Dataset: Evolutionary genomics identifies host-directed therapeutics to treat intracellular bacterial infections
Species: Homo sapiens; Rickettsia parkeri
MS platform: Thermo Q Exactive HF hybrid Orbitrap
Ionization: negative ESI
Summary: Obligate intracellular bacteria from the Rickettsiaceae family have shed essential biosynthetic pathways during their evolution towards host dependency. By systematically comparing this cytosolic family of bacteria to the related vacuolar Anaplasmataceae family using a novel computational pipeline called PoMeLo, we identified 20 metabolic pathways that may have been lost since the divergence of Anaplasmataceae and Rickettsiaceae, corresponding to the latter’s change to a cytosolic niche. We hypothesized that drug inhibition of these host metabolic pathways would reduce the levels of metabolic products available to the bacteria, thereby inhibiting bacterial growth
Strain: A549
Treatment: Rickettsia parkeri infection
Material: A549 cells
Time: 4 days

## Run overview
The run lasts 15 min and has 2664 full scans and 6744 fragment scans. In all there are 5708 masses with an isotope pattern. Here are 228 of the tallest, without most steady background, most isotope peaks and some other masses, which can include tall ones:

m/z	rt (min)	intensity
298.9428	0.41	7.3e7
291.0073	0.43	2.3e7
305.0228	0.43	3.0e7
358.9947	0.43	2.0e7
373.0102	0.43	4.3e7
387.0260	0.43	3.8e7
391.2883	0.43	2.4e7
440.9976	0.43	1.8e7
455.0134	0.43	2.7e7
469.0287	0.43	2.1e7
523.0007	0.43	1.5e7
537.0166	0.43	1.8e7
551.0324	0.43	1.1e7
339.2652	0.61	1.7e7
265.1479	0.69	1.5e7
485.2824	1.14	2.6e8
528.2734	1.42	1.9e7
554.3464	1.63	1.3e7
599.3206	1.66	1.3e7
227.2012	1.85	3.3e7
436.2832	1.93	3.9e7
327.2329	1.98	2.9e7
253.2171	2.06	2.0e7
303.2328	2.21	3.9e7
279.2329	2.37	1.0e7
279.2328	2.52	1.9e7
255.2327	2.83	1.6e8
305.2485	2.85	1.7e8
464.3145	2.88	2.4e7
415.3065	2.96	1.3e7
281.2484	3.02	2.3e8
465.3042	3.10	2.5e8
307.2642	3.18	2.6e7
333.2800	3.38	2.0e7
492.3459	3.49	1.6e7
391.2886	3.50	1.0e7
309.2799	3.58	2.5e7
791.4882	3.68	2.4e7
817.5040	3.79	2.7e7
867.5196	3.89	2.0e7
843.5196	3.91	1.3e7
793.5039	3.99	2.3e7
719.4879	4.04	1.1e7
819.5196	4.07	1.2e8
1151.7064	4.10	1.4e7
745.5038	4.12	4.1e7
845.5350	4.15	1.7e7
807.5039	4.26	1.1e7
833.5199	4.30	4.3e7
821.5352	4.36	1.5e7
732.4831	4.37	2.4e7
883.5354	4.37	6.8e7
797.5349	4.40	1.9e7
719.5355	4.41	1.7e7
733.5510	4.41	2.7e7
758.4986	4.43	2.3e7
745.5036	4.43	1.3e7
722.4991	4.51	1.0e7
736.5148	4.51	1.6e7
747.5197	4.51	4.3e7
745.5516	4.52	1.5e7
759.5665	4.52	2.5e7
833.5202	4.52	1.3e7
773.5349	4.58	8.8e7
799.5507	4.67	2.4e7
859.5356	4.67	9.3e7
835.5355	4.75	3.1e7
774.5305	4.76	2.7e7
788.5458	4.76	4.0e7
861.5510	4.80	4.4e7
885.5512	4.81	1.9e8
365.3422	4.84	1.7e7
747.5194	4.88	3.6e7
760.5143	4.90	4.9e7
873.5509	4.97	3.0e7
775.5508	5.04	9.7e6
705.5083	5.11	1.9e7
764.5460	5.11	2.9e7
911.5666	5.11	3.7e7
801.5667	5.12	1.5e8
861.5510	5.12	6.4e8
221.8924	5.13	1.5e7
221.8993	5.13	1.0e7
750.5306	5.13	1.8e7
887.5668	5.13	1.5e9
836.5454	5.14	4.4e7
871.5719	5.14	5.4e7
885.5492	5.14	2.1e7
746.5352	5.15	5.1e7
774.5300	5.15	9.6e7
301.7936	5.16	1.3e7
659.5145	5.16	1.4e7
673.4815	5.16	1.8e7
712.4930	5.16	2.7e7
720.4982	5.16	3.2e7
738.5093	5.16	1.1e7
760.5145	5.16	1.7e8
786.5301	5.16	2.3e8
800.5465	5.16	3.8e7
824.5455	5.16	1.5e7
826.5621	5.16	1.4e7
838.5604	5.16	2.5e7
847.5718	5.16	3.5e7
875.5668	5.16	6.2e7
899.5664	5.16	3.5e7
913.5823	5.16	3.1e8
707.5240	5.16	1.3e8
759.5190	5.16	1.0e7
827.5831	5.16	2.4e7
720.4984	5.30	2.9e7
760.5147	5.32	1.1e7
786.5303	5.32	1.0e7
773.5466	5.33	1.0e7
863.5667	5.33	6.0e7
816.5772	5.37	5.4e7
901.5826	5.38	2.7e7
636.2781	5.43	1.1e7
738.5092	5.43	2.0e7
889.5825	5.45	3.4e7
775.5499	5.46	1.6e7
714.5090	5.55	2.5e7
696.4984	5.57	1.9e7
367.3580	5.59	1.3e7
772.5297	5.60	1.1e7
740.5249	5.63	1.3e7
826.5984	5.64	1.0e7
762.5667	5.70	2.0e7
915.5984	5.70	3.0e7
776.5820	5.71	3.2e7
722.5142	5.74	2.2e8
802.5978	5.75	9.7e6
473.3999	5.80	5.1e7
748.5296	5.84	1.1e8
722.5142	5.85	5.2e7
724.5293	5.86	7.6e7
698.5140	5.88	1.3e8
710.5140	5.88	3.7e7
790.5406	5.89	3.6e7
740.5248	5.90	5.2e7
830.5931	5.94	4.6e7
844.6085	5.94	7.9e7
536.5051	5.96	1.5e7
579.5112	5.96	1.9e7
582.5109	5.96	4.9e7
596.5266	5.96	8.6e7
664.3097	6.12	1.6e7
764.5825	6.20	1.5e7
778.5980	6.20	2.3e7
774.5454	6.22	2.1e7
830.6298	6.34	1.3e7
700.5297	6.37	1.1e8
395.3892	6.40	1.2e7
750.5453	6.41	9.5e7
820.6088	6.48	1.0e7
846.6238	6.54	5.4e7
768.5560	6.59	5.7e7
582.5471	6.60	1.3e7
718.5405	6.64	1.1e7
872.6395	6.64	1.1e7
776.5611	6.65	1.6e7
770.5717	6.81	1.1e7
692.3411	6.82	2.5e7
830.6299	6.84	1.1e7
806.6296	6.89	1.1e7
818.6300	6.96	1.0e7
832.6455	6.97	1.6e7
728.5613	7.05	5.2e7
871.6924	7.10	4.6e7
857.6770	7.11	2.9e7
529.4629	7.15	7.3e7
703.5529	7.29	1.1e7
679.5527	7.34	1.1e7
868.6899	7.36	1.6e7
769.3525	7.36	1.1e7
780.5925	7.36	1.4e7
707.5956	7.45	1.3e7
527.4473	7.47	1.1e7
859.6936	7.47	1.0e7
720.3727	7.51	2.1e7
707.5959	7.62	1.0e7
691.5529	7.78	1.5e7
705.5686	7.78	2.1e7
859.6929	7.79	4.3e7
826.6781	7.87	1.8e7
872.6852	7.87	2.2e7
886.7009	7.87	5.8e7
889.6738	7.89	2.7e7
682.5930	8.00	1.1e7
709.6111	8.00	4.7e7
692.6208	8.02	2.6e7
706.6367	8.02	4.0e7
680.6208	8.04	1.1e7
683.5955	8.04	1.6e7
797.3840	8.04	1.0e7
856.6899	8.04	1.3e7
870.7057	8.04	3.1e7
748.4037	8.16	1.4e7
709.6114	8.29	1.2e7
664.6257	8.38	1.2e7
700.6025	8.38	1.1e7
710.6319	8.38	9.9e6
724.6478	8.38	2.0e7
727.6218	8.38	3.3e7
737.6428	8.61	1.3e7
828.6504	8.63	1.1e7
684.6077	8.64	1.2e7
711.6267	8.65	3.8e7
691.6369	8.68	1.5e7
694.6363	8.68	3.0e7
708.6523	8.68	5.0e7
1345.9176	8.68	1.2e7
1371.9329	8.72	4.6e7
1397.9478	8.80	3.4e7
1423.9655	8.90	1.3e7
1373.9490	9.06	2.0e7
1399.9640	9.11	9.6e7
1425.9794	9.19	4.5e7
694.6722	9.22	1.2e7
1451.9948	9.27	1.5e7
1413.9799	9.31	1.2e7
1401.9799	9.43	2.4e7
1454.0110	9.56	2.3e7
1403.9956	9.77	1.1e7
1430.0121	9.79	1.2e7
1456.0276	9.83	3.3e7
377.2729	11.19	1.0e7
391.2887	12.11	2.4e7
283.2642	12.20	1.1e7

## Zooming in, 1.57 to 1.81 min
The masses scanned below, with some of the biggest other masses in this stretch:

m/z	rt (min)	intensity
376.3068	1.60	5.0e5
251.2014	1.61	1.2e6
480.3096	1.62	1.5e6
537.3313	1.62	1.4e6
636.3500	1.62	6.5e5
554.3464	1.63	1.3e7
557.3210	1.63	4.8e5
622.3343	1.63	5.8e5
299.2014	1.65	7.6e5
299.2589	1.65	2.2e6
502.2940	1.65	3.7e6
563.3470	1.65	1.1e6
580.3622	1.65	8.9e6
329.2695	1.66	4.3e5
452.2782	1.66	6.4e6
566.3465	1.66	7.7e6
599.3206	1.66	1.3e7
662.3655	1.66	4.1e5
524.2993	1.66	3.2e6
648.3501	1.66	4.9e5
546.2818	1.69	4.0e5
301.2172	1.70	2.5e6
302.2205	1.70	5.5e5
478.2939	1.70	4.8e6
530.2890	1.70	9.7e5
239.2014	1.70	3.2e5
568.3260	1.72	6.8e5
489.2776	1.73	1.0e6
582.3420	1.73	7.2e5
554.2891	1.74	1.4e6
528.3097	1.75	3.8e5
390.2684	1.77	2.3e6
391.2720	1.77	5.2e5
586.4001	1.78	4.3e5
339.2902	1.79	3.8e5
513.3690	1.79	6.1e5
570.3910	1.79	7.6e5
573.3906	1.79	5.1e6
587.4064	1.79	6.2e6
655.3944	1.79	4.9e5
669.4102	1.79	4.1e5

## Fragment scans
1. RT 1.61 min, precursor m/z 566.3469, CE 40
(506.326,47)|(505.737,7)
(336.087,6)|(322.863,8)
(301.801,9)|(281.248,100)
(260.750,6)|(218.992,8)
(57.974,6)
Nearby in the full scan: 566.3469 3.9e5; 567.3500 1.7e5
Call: Fragments are those of a lysophosphatidylcholine. Mass fits LPC 18:1, C26H52NO7P, as [M+HCOO]-.
Annotated peaks: 281.248 C18H33O2- | 218.992 C3H8O9P-

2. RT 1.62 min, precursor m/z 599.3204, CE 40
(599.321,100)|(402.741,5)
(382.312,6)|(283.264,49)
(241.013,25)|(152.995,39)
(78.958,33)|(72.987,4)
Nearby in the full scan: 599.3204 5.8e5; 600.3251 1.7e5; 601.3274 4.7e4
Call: [M-H]- of LPI 18:0, C27H53O12P (rule-based lipid annotation).
Annotated peaks: 599.321 C27H52O12P- precursor | 283.264 C18H35O2- | 241.013 C6H10O8P-

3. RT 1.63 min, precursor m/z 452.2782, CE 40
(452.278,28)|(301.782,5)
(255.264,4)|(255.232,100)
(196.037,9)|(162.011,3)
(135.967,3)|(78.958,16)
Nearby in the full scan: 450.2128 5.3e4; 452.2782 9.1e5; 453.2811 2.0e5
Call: lysophosphatidylethanolamine; LPE 16:0; C21H44NO7P; [M-H]-. Branching and the place of the chain on the backbone are not determined.
Annotated peaks: 452.278 C21H43NO7P- precursor | 255.232 C16H31O2- | 196.037 C5H11NO5P-

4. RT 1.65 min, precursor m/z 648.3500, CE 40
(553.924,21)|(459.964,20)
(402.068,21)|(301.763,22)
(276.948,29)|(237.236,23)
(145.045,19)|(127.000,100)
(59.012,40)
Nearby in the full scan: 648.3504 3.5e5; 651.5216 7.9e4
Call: Ion formula C29H56NNaO11P-; adduct and structure open. This ion alone may not settle the call. Much of the strong signal is not assigned to this ion.

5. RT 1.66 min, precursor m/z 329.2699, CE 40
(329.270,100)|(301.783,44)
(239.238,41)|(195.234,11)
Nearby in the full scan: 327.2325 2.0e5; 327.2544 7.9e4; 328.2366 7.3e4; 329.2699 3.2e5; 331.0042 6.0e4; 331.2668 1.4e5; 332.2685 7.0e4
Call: Tentative composition C19H37O4-.

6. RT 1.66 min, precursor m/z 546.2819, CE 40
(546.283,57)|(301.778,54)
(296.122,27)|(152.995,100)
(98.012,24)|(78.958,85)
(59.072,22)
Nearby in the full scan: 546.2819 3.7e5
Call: Tentatively the lipid LPS 18:0 (C24H48NO9P, [M+Na-2H]-). This ion alone may not settle the call.
Annotated peaks: 546.283 C24H46NNaO9P- precursor | 78.958 O3P-

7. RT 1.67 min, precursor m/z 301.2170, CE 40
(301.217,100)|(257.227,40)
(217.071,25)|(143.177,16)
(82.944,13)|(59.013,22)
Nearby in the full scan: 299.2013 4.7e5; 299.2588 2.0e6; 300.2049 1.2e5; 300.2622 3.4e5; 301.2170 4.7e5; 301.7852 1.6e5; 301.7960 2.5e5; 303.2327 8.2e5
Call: Tentative composition C20H29O2-.

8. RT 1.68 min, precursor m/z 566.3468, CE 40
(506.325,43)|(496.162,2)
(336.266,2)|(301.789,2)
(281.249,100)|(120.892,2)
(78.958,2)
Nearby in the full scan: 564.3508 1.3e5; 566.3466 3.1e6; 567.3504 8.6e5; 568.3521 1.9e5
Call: LPC 18:1, C26H52NO7P, [M+HCOO]-; lysophosphatidylcholine by its class-specific fragments.
Annotated peaks: 506.325 C25H49NO7P- (loss of C2H4O2) | 281.249 C18H33O2-

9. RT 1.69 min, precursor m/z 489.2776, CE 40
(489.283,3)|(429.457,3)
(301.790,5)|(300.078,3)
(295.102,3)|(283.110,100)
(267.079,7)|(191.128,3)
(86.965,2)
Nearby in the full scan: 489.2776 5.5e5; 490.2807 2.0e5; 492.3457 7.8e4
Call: Likely formula C28H43O5P ([M-H]-, ion C28H42O5P-). A better scan would help confirm this.
Annotated peaks: 283.110 C14H20O4P- | 267.079 C13H16O4P-

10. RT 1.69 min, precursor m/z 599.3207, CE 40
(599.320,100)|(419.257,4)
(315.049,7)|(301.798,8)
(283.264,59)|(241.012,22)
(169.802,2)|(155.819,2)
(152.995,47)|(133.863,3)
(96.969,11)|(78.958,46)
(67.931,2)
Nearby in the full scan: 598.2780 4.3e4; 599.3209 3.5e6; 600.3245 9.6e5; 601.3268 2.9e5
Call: Fragments are those of a lysophosphatidylinositol. Mass fits LPI 18:0, C27H53O12P, as [M-H]-. The spectrum gives chain length, not branching or attachment site.
Annotated peaks: 599.320 C27H52O12P- precursor | 419.257 C21H40O6P- | 283.264 C18H35O2- | 241.012 C6H10O8P- | 152.995 C3H6O5P- | 96.969 H2O4P-

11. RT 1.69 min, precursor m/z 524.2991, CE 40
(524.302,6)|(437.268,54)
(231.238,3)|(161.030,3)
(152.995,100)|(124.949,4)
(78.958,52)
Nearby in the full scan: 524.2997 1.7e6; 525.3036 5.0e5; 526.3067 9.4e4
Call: Elutes with scan 6, and together they fit one molecule, C24H48NO9P, as [M+Na-2H]- there and [M-H]- here. So this ion is probably C24H47NO9P-.
Annotated peaks: 524.302 C24H47NO9P- precursor | 437.268 C21H42O7P- (loss of C3H5NO2) | 152.995 C3H6O5P-

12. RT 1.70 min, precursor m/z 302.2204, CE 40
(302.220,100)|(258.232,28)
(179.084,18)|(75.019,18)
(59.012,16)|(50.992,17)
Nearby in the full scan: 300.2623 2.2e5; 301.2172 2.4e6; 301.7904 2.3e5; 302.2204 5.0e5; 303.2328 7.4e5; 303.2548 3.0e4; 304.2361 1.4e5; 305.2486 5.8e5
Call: Tentative composition C20H29O2-. The selected precursor is its M+1 isotope peak.

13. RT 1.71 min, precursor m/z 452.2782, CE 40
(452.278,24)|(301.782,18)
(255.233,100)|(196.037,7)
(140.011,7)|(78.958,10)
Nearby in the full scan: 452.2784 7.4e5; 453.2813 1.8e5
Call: [M-H]- of LPE 16:0, C21H44NO7P (rule-based lipid annotation).
Annotated peaks: 452.278 C21H43NO7P- precursor | 255.233 C16H31O2- | 196.037 C5H11NO5P- | 140.011 C2H7NO4P-

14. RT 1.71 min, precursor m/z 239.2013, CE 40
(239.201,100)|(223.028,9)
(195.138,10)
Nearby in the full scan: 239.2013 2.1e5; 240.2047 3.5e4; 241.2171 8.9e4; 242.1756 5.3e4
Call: Tentative composition C15H27O2-. A better scan would help confirm this.
Annotated peaks: 239.201 C15H27O2- precursor | 195.138 C12H19O2- (loss of C3H8)

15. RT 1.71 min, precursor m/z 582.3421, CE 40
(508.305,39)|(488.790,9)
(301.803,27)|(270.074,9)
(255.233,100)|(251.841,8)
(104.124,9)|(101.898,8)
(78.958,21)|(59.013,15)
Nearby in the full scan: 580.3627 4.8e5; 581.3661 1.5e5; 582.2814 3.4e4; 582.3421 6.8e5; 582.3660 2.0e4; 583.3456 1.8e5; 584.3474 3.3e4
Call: Likely the lipid PC 18:0 (C26H52NO8P, [M+HCOO]-).
Annotated peaks: 508.305 C24H47NO8P- (loss of C3H6O2) | 270.074 C8H17NO7P- | 255.233 C16H31O2- | 78.958 O3P-

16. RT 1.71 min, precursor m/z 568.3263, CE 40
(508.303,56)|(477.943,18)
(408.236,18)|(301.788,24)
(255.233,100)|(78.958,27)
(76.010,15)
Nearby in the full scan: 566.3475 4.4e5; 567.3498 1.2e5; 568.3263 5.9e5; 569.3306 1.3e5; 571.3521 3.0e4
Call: Likely formula C25H50NO8P ([M+HCOO]-, ion C26H51NO10P-).
Annotated peaks: 508.303 C24H47NO8P- (loss of C2H4O2) | 255.233 C16H31O2- | 78.958 O3P-
Chance of each structure: CCCCCCCCCCCCCCCC(=O)OCC(COP(=O)(O)OCC[N+](C)(C)C)OC=O as [M+HCOO]-: 0.13 | CCCCCCCCCCCCCCCC(=O)OCC(COP(=O)([O-])OCC[N+](C)(C)C)C(=O)O as [M+HCOO]-: 0.04 | something else: 0.83

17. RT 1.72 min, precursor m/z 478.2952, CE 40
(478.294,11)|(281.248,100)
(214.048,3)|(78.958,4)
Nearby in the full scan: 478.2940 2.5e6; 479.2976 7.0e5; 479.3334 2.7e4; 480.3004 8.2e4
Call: [M-H]- of LPE 18:1, C23H46NO7P (rule-based lipid annotation).
Annotated peaks: 478.294 C23H45NO7P- precursor | 281.248 C18H33O2- | 78.958 O3P-

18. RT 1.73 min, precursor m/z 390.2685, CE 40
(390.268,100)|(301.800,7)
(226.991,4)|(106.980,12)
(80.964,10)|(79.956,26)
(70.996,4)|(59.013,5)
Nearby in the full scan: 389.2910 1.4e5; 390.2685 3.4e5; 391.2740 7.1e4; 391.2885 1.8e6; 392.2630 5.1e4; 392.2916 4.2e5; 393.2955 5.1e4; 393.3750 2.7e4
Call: Tentative composition C20H40NO4S-. A better scan would help confirm this.

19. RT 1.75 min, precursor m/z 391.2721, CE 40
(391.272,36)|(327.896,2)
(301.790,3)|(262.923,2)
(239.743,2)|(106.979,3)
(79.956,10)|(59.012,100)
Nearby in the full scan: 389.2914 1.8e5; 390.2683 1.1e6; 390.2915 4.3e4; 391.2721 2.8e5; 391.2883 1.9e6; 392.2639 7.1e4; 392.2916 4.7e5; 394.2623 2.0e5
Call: Ion formula C20H40NO4S-; adduct and structure open. The selected precursor is its M+1 isotope peak. The spectrum may be mixed.

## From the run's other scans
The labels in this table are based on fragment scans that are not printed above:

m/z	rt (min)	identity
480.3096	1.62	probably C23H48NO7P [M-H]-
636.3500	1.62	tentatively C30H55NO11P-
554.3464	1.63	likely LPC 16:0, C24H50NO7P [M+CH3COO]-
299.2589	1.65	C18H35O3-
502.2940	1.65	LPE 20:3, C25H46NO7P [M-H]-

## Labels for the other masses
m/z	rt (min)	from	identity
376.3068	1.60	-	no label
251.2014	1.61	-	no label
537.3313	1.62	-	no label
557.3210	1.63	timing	probably [M+NO3]- of the molecule that gives 554.3464 (likely LPC 16:0)
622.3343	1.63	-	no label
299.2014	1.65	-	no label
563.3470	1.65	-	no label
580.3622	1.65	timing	probably [M+CH3COO]- of the molecule that gives 566.3465 (LPC 18:1)
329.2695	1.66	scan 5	tentatively C19H37O4-
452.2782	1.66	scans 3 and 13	LPE 16:0, C21H44NO7P [M-H]-
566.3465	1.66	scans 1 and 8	LPC 18:1, C26H52NO7P [M+HCOO]-
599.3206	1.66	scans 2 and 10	LPI 18:0, C27H53O12P [M-H]-
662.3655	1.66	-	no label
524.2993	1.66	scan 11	C24H47NO9P-
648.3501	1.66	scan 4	probably C29H56NNaO11P- (the spectrum may be mixed)
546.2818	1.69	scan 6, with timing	tentatively LPS 18:0, C24H48NO9P [M+Na-2H]-, though it may just be [M-H+HCOONa]- of the molecule that gives 478.2939 (LPE 18:1)
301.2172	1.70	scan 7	tentatively C20H29O2-
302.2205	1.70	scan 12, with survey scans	probably an isotope peak of 301.2172
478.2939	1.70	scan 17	LPE 18:1, C23H46NO7P [M-H]-
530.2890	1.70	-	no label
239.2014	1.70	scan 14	tentatively C15H27O2-
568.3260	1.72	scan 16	probably C25H50NO8P [M+HCOO]-
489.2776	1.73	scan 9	probably C28H43O5P [M-H]-
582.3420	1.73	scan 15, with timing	likely PC 18:0, C26H52NO8P [M+HCOO]-, though it may just be [M+CH3COO]- of the molecule that gives 568.3260 (C25H50NO8P)
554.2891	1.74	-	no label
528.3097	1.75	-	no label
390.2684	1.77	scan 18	tentatively C20H40NO4S-
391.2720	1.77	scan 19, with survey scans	probably an isotope peak of 390.2684
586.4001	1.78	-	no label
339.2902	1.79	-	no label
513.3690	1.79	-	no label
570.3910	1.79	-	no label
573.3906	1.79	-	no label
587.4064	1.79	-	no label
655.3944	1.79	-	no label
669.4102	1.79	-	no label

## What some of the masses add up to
- At 1.63 min, 2 masses probably come from one molecule, likely LPC 16:0 (C24H50NO7P): 554.3464 [M+CH3COO]- and 557.3210 [M+NO3]-.
- At 1.66 min, 2 masses probably come from one molecule, LPC 18:1 (C26H52NO7P): 566.3465 [M+HCOO]- and 580.3622 [M+CH3COO]-.